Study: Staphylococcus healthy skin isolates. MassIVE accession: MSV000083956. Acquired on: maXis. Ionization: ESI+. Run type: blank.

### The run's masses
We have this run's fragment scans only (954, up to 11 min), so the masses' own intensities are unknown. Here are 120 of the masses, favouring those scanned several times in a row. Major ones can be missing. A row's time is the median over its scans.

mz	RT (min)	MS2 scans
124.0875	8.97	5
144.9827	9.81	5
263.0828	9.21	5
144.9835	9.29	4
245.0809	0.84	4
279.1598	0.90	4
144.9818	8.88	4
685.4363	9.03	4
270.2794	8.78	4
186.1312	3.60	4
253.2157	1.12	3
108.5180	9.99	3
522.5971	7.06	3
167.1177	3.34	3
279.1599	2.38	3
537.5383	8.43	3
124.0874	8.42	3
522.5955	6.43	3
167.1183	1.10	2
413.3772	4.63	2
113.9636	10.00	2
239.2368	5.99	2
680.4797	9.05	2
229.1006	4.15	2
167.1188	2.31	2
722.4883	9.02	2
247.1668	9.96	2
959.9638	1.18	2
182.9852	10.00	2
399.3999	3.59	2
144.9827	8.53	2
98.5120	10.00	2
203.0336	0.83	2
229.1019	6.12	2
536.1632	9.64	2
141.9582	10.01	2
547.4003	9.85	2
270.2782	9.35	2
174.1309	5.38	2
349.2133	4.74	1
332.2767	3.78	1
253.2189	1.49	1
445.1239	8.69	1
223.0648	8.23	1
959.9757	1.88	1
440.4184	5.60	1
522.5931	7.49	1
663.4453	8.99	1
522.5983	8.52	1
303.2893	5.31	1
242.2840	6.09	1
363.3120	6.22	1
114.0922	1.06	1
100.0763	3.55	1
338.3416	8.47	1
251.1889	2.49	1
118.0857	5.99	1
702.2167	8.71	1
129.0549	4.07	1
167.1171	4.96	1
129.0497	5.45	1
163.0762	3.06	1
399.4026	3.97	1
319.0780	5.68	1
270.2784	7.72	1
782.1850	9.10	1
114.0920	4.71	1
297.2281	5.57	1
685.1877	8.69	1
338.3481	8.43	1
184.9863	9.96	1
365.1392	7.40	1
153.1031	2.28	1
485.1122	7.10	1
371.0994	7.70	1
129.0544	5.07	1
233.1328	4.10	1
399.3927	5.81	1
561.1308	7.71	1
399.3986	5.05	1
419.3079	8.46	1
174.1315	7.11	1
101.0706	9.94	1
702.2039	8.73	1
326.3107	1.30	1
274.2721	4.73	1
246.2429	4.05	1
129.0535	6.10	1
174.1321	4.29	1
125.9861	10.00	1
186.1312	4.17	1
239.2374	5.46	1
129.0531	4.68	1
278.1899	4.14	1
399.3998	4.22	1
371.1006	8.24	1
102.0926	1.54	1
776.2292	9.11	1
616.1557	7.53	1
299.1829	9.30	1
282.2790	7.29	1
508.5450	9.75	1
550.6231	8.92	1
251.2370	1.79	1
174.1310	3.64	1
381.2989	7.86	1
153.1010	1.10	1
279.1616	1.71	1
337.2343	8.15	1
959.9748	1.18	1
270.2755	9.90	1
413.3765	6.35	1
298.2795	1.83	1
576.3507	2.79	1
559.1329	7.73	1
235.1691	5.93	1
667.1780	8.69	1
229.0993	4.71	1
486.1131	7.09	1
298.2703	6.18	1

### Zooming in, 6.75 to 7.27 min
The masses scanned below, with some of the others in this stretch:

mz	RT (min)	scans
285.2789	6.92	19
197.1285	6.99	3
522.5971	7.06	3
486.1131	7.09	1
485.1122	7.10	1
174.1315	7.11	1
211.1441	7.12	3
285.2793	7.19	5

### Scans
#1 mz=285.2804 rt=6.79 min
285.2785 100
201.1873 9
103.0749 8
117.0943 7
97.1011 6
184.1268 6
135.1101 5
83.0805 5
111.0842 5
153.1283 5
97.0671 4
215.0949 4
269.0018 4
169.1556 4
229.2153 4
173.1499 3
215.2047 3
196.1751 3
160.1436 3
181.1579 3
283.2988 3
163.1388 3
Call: Best ion formula, uncertain: C18H37O2+. This scan alone may not settle the call.

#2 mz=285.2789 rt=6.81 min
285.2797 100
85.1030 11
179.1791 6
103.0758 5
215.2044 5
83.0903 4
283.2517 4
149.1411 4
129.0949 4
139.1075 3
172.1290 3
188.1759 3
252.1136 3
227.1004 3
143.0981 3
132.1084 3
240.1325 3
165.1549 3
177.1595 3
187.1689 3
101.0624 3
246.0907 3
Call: Best ion formula, uncertain: C18H37O2+. This scan alone may not settle the call.

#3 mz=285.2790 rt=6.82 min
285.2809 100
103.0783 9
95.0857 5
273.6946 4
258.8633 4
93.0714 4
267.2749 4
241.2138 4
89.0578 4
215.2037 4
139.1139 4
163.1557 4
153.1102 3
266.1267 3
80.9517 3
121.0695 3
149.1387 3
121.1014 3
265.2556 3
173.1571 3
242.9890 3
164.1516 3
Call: Best ion formula, uncertain: C18H37O2+. This scan alone may not settle the call.

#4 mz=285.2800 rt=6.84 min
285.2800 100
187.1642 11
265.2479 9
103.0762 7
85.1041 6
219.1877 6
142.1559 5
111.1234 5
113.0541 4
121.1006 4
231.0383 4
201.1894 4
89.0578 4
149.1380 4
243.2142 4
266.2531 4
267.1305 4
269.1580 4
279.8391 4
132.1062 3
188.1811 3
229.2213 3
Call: Best ion formula, uncertain: C18H37O2+. This scan alone may not settle the call.

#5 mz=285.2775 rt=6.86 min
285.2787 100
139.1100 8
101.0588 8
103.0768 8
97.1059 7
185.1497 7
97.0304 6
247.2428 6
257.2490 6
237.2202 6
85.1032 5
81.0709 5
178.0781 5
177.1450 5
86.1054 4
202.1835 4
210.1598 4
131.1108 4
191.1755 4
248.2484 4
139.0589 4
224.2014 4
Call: Best ion formula, uncertain: C18H37O2+.

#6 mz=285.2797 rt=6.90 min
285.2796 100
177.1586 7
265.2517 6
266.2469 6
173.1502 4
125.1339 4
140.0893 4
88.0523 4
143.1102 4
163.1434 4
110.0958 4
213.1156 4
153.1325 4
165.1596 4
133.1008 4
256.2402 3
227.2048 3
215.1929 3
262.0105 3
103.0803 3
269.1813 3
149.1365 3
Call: Best ion formula, uncertain: C18H37O2+. This scan alone may not settle the call.

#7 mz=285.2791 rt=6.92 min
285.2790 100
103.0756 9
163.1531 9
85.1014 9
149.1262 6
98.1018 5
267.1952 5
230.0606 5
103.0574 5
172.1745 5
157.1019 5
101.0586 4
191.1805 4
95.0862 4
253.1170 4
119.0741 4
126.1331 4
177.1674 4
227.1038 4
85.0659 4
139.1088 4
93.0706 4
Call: Best ion formula, uncertain: C18H37O2+.

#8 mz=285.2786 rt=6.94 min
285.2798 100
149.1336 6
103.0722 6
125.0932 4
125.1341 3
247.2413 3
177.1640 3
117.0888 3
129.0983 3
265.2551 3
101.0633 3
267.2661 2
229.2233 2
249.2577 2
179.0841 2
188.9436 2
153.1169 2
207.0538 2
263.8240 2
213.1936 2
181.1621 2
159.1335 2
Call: Composition C18H37O2+; not identified further.

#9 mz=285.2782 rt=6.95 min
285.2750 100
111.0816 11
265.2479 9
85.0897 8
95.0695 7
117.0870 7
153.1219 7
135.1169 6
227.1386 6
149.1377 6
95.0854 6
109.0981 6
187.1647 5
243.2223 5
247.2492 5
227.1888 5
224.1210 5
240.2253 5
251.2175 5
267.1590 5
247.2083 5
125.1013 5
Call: Best ion formula, uncertain: C18H37O2+.

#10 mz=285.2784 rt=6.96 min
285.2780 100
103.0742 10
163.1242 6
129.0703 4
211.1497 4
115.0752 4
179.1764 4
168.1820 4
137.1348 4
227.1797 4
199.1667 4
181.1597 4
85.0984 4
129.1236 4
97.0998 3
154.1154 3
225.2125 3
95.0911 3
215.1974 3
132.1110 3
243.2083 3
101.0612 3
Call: Best ion formula, uncertain: C18H37O2+.

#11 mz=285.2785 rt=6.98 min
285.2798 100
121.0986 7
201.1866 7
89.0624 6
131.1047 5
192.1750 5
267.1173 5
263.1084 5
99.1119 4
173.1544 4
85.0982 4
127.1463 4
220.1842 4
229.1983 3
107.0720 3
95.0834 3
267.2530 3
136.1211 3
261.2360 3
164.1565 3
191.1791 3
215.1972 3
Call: Best ion formula, uncertain: C18H37O2+.

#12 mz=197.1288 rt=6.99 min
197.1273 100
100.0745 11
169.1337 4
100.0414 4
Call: C10H17N2O2+; most likely C10H16N2O2 as [M+H]+. No structure assigned. This scan alone may not settle the call.
Assigned peaks:
m/z 100.0745 C5H10NO+ loss of C5H7NO
m/z 169.1337 C9H17N2O+ loss of CO
m/z 197.1273 C10H17N2O2+ precursor

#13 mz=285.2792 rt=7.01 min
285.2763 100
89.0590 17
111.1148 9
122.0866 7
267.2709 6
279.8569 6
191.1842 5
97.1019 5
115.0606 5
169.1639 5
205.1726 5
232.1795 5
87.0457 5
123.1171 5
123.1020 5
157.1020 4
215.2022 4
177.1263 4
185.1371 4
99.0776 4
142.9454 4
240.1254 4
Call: Best ion formula, uncertain: C18H37O2+.

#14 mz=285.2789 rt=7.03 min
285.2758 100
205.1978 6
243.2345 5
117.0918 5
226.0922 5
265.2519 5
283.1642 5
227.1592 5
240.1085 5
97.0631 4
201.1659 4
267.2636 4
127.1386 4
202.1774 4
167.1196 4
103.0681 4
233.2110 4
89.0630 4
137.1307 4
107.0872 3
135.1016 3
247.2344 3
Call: Best ion formula, uncertain: C18H37O2+. This scan alone may not settle the call.

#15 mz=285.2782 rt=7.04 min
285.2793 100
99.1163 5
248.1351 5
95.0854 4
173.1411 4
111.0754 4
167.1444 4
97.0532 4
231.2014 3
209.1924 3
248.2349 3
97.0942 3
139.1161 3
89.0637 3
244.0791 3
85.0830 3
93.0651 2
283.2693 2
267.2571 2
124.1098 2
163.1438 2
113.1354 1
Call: Best ion formula, uncertain: C18H37O2+.

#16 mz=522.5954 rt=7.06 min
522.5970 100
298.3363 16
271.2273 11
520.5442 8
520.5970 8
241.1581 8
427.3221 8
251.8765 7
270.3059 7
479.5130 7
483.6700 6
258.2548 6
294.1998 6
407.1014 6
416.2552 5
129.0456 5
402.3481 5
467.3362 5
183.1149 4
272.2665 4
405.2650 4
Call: Best ion formula, uncertain: C36H76N+.

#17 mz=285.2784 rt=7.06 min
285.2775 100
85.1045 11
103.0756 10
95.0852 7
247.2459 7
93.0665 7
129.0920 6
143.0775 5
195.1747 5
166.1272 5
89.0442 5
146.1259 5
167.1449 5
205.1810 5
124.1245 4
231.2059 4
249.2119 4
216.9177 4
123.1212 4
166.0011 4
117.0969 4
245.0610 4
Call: Best ion formula, uncertain: C18H37O2+.

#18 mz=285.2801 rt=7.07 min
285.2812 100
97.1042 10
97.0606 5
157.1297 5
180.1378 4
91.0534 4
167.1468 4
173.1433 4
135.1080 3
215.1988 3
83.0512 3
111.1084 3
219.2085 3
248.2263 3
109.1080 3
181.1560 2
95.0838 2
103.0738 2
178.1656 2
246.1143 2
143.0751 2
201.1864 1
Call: Best ion formula, uncertain: C18H37O2+. This scan alone may not settle the call.

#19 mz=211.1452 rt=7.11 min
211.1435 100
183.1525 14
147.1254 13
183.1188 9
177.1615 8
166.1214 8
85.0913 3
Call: Composition C11H19N2O2+; not identified further. This scan alone may not settle the call.

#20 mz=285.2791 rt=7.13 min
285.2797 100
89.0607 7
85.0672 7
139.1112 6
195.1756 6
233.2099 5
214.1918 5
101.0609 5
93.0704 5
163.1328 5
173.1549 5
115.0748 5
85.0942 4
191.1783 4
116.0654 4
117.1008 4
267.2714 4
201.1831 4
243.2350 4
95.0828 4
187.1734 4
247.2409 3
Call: Best ion formula, uncertain: C18H37O2+.

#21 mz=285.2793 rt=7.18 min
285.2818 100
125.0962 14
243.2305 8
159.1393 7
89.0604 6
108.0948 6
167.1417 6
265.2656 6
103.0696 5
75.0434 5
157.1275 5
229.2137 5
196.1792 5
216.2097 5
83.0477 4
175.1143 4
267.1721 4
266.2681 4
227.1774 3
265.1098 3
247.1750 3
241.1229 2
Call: Best ion formula, uncertain: C18H37O2+. This scan alone may not settle the call.
Chance of each structure for C18H36O2 [M+H]+:
stearic acid, CCCCCCCCCCCCCCCCCC(=O)O 17%
ethyl hexadecanoate, CCCCCCCCCCCCCCCC(=O)OCC 5%
Palmityl acetate, CCCCCCCCCCCCCCCCOC(C)=O 4%
none of these 74%
Assigned peaks:
m/z 75.0434 C3H7O2+
m/z 83.0477 C5H7O+
m/z 125.0962 C8H13O+
m/z 159.1393 C9H19O2+
m/z 229.2137 C14H29O2+ loss of C4H8
m/z 243.2305 C15H31O2+ loss of C3H6
m/z 285.2818 C18H37O2+ precursor

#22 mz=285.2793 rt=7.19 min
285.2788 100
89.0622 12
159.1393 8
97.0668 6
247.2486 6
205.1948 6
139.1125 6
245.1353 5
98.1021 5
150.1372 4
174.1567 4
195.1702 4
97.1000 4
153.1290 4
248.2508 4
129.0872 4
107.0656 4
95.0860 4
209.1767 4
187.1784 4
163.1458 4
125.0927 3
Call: Best ion formula, uncertain: C18H37O2+.

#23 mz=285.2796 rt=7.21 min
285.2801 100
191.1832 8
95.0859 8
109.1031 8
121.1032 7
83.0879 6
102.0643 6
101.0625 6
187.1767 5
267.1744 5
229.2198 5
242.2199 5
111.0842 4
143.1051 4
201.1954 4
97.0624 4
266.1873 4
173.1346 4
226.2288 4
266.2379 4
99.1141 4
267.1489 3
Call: Best ion formula, uncertain: C18H37O2+. This scan alone may not settle the call.

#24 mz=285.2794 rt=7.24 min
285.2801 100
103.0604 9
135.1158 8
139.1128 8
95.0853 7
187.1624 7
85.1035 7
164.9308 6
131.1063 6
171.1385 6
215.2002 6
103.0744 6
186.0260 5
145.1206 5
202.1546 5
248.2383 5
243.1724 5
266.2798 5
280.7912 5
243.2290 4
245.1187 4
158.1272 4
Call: Best ion formula, uncertain: C18H37O2+. This scan alone may not settle the call.

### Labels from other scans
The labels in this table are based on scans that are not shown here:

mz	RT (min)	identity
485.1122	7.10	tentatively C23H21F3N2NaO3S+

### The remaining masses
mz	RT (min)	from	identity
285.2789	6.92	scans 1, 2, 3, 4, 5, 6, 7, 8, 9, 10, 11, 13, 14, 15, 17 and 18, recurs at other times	tentatively C18H37O2+ (perhaps background, or a peak's tail)
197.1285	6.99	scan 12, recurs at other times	probably C10H16N2O2 [M+H]+ (perhaps background, or a peak's tail)
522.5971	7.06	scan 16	tentatively C36H76N+
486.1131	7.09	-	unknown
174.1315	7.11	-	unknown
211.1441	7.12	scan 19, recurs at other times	probably C11H19N2O2+ (perhaps background, or a peak's tail)
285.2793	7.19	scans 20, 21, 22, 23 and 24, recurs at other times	tentatively C18H37O2+ (perhaps background, or a peak's tail)